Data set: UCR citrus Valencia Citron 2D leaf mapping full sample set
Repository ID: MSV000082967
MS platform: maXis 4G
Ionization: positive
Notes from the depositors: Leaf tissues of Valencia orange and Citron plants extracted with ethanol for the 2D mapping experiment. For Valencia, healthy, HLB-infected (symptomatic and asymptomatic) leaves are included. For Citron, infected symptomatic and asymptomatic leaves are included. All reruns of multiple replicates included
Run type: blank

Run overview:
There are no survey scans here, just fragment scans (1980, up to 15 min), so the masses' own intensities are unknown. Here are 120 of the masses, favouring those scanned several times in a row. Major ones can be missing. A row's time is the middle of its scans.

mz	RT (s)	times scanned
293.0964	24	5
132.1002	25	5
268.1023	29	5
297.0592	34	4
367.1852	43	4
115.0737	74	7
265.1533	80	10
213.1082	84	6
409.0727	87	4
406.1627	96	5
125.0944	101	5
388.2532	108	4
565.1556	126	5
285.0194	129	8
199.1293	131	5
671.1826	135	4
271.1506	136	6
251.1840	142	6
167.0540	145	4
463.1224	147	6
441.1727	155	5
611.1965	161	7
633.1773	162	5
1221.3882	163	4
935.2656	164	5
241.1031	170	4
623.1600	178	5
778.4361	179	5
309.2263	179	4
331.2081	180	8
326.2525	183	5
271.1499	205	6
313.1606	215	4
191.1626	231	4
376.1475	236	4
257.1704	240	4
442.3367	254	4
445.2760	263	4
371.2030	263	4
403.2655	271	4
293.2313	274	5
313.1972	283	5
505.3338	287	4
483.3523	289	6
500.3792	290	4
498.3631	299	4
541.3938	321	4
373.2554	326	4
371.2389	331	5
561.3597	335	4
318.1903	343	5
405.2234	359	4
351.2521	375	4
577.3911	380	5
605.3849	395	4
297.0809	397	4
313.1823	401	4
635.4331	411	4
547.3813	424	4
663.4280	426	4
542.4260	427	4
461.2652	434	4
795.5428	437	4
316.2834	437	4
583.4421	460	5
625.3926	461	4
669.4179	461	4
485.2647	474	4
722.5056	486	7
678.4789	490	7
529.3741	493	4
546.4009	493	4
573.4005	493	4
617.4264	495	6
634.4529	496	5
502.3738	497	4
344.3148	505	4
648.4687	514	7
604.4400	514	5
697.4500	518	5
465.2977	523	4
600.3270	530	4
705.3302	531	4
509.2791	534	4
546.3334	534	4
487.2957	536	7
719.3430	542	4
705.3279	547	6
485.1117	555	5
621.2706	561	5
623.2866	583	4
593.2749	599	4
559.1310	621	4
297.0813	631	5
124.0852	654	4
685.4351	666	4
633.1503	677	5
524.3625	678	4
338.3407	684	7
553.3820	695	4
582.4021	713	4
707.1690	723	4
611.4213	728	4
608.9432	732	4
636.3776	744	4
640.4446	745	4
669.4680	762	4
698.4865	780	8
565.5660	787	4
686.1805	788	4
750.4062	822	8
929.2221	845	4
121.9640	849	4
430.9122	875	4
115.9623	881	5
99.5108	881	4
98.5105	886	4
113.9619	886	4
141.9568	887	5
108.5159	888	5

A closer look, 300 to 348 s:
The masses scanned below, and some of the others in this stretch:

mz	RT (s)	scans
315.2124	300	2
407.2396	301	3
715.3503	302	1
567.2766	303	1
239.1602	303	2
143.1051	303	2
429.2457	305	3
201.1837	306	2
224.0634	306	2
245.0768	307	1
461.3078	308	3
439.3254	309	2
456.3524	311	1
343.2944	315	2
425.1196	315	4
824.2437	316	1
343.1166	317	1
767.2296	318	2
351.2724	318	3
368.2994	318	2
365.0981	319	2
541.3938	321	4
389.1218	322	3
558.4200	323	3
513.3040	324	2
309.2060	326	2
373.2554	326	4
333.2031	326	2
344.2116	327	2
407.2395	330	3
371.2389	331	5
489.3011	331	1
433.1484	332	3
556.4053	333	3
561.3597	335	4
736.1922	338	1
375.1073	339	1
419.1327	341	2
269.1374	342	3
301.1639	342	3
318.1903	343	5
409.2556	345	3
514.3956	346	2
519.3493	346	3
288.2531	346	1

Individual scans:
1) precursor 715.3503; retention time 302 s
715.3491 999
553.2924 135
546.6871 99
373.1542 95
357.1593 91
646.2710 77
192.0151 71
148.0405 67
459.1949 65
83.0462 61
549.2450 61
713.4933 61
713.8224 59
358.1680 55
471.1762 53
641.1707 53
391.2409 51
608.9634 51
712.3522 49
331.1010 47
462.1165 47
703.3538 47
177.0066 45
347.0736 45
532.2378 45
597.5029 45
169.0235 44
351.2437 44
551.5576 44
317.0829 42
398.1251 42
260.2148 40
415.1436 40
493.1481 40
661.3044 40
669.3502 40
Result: Precursor loses C6H10O5 to 553.2924, C12H20O10 to 391.2409. Formula: undetermined. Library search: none.

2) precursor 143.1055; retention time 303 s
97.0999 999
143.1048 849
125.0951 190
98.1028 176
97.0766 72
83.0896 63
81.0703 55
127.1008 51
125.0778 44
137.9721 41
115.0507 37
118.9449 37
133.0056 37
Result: Ion C8H15O2+, likely [M+H]+ of C8H14O2; structure open. Likely class: Lactones. This scan alone may not settle the call.
Possible structures for C8H14O2 [M+H]+ (probability): CCCC1CCCC(=O)O1, p=31%; gamma-Octanolactone, CCCCC1CCC(=O)O1, p=10%; none of these, p=59%
Assigned peaks: 81.0703 = C6H9+; 97.0999 = C7H13+; 125.0951 = C8H13O+; 143.1048 = precursor

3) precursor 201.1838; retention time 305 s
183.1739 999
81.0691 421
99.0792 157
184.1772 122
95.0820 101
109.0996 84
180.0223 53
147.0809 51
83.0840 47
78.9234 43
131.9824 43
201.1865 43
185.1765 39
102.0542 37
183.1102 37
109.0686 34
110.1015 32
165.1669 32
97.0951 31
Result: Ion C12H25O2+, likely [M+H]+ of C12H24O2; structure open.
Assigned peaks: 81.0691 = C6H9+; 83.0840 = C6H11+; 99.0792 = C6H11O+; 109.0996 = C8H13+; 183.1739 = C12H23O+; 201.1865 = precursor

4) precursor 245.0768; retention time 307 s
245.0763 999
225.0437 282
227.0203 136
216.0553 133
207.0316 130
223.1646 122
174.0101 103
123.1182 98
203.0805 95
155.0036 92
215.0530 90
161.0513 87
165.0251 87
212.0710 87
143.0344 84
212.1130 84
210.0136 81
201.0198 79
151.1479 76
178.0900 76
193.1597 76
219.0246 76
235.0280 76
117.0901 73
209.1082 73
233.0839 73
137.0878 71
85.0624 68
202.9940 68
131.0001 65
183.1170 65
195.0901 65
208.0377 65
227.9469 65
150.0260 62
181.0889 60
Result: Best ion formula, uncertain: C12H14NaO4+. This scan alone may not settle the call.

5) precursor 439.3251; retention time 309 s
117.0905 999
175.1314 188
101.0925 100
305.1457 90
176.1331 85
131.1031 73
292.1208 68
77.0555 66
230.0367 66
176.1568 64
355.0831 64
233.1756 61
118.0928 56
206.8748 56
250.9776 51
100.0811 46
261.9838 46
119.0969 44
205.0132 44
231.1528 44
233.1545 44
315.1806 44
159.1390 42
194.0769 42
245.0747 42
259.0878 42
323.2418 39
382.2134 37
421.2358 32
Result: Ranked ion formulas (unconfirmed): C22H47O8+, score 0.10. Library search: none.

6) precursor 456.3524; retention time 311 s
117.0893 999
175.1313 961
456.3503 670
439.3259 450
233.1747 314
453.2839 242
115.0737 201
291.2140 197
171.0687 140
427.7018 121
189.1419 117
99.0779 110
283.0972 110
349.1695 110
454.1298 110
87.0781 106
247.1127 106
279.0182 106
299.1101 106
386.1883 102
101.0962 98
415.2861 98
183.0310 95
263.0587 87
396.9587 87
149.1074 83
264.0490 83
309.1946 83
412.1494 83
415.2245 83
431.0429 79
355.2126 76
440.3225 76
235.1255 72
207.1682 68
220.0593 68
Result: Precursor loses NH3 to 439.3259. Formula: undetermined. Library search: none.

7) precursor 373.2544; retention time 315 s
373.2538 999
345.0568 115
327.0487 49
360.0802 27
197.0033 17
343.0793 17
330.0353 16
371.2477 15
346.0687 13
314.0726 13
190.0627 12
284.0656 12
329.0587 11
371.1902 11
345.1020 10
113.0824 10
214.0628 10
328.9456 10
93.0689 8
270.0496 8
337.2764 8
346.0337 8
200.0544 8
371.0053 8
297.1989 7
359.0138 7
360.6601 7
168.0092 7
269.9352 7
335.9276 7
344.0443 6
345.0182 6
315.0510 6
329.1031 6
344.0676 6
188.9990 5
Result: Best ion formula, uncertain: C18H38NaO6+. This ion alone may not settle the call.

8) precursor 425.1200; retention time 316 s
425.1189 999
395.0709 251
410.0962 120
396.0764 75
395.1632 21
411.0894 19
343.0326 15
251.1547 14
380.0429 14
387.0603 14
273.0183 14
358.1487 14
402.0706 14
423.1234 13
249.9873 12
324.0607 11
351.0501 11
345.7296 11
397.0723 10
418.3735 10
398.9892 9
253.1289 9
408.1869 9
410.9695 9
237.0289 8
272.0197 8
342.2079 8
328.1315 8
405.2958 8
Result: Ion C21H22NaO8+, likely [M+Na]+ of C21H22O8; structure open. This scan alone may not settle the call.
Assigned peaks: 395.0709 = C19H16NaO8+; 425.1189 = precursor

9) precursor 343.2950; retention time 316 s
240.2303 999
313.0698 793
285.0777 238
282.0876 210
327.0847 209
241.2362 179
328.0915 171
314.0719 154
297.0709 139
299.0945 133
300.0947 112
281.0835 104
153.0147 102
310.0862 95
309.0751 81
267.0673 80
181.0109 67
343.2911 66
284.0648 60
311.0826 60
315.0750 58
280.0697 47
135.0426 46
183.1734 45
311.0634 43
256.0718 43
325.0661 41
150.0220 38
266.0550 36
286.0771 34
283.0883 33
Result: The ion is C19H39N2O3+. This scan alone may not settle the call.

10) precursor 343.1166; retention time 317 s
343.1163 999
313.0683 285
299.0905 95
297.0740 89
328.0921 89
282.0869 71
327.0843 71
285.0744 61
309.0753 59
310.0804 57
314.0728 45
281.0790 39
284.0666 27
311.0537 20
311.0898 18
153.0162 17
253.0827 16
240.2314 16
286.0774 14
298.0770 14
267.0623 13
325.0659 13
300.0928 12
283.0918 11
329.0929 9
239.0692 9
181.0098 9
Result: Scutellarein tetramethyl ether, C19H18O6, [M+H]+, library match (level 2). SMILES COc1ccc(-c2cc(=O)c3c(OC)c(OC)c(OC)cc3o2)cc1 Regioisomers cannot be ruled out by MS2. Class: Phenylpropanoids and polyketides > Flavonoids.
Assigned peaks: 239.0692 = C15H11O3+; 267.0623 = C16H11O4+; 281.0790 = C17H13O4+; 285.0744 = C16H13O5+; 297.0740 = C17H13O5+; 299.0905 = C17H15O5+; 309.0753 = C18H13O5+; 311.0898 = C18H15O5+; 313.0683 = C17H13O6+; 327.0843 = C18H15O6+; 343.1163 = precursor

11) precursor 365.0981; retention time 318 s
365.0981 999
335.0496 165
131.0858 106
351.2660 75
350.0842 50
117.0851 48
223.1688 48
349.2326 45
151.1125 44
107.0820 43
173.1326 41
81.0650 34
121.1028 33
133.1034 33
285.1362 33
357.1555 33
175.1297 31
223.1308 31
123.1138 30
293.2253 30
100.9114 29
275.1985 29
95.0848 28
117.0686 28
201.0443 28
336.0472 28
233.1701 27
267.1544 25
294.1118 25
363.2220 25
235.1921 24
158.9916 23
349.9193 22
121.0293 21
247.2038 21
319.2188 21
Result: Appears at about the same time as scan 10, and together they fit one molecule, C19H18O6, as [M+H]+ there and [M+Na]+ here. So this ion is probably C19H18NaO6+.

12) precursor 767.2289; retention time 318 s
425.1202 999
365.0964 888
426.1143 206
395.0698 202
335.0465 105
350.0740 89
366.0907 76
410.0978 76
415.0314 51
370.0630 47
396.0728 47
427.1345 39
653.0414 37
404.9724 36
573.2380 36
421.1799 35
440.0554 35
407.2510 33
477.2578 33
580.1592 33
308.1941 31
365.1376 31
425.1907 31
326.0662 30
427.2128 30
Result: The ion is C40H40NaO14+. This scan alone may not settle the call.
Possible structures for C20H20O7 [2M+Na]+ (probability): Tangeritin, COc1ccc(-c2cc(=O)c3c(OC)c(OC)c(OC)c(OC)c3o2)cc1, p=14%; none of these, p=86%
Assigned peaks: 415.0314 = C19H11O11+

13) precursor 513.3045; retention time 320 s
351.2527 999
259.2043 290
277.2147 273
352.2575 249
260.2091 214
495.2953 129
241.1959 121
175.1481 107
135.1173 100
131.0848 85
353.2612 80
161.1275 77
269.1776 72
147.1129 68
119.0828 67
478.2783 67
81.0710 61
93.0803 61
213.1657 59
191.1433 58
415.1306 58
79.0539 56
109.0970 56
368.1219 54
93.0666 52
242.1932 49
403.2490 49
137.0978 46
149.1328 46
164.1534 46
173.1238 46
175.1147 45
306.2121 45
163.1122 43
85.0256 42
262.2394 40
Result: Best ion formula, uncertain: C27H45O9+.
Assigned peaks: 79.0539 = C6H7+; 81.0710 = C6H9+; 131.0848 = C10H11+; 135.1173 = C10H15+; 149.1328 = C11H17+; 163.1122 = C11H15O+; 175.1481 = C13H19+; 191.1433 = C13H19O+; 241.1959 = C18H25+; 259.2043 = C18H27O+; 277.2147 = C18H29O2+; 351.2527 = C21H35O4+; 403.2490 = C24H35O5+; 495.2953 = C27H43O8+

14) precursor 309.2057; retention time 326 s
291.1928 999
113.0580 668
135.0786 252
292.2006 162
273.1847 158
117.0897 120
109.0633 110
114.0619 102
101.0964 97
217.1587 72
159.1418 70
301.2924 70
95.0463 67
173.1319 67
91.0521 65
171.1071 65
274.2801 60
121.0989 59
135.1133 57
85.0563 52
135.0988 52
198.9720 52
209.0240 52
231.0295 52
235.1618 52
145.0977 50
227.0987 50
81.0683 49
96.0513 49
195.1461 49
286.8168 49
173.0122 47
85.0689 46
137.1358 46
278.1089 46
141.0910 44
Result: The ion is C18H29O4+.
Assigned peaks: 81.0683 = C6H9+; 101.0964 = C6H13O+; 109.0633 = C7H9O+; 113.0580 = C6H9O2+; 117.0897 = C6H13O2+; 141.0910 = C8H13O2+; 173.1319 = C13H17+; 217.1587 = C15H21O+; 273.1847 = C18H25O2+; 291.1928 = C18H27O3+

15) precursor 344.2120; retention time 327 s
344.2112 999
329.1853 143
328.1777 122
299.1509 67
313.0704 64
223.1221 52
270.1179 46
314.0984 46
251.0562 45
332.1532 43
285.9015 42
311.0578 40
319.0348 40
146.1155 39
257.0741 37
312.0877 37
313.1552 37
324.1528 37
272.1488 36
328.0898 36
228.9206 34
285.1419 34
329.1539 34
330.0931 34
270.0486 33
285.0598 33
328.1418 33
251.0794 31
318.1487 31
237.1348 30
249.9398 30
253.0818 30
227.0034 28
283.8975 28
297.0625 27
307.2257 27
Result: Best ion formula, uncertain: C23H26N3+.

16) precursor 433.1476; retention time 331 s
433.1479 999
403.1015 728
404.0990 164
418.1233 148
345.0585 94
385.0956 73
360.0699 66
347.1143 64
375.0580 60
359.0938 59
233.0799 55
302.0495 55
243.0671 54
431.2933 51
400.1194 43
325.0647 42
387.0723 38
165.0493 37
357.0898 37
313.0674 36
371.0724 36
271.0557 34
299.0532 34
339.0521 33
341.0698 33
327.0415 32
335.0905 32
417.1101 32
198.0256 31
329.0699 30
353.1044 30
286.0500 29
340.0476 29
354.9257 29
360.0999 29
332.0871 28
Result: Ion C22H25O9+, likely [M+H]+ of C22H24O9; structure open. Likely class: Flavonoids.
Assigned peaks: 233.0799 = C13H13O4+; 299.0532 = C16H11O6+; 313.0674 = C17H13O6+; 335.0905 = C20H15O5+; 345.0585 = C17H13O8+; 347.1143 = C18H19O7+; 371.0724 = C19H15O8+; 403.1015 = C20H19O9+; 433.1479 = precursor

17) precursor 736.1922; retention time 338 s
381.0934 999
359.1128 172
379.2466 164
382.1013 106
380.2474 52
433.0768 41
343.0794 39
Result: Ranked ion formulas (unconfirmed): C29H38NO21+, score 0.13. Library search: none.

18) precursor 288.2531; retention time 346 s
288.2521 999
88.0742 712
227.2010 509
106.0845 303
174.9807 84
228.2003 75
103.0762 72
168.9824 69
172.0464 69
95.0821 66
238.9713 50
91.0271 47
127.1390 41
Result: Small ions: 103.0762 C5H11O2+, 88.0742 C4H10NO+. Formula: undetermined. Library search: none.

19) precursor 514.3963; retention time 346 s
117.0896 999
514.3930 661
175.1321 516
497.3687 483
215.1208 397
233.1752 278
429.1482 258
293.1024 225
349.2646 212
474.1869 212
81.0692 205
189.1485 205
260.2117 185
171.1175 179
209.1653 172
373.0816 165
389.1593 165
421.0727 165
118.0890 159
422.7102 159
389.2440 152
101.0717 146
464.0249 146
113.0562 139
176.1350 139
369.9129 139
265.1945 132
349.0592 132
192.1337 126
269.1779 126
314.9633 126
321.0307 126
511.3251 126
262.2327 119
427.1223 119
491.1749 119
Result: Precursor loses NH3 to 497.3687. Small ions: 171.1175 C13H15+, 101.0717 C4H9N2O+. Ranked ion formulas (unconfirmed): C26H52N5O5+, score 0.09. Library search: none.

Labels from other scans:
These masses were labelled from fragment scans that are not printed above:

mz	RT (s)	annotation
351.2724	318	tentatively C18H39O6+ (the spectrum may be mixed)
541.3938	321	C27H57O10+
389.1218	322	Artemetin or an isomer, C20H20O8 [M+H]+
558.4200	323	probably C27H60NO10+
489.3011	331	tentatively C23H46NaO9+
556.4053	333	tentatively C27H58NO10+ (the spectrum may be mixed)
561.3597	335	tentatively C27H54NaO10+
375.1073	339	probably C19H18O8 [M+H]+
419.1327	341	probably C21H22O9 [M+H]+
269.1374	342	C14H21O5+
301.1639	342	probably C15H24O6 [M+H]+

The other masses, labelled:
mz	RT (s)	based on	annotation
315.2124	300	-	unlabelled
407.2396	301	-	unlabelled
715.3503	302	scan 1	unlabelled
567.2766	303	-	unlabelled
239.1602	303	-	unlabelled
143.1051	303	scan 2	probably C8H14O2 [M+H]+
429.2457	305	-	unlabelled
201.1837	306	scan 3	probably C12H24O2 [M+H]+
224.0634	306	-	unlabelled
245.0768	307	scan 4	tentatively C12H14NaO4+
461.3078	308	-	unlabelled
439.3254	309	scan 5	unlabelled
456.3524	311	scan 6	unlabelled
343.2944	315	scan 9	probably C19H39N2O3+
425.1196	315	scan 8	probably C21H22O8 [M+Na]+
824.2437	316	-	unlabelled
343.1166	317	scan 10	putatively Scutellarein tetramethyl ether, C19H18O6 [M+H]+
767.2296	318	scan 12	probably C40H40NaO14+
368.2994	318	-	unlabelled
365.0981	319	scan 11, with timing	probably [M+Na]+ of the molecule that gives 343.1166 (putatively Scutellarein tetramethyl ether)
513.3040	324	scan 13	tentatively C27H45O9+
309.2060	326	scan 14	C18H29O4+
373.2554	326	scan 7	tentatively C18H38NaO6+
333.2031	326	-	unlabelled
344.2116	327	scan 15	tentatively C23H26N3+
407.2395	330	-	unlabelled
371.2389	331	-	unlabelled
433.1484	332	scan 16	probably C22H24O9 [M+H]+
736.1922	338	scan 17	unlabelled
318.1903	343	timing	probably [M+NH4]+ of the molecule that gives 301.1639 (C15H24O6)
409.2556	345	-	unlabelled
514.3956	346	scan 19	unlabelled
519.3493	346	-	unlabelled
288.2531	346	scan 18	unlabelled

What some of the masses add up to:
- At 317 s, 2 masses probably come from one molecule, putatively Scutellarein tetramethyl ether (C19H18O6): 343.1166 [M+H]+ and 365.0981 [M+Na]+.
- At 342 s, 2 masses probably come from one molecule, C15H24O6: 301.1639 [M+H]+ and 318.1903 [M+NH4]+.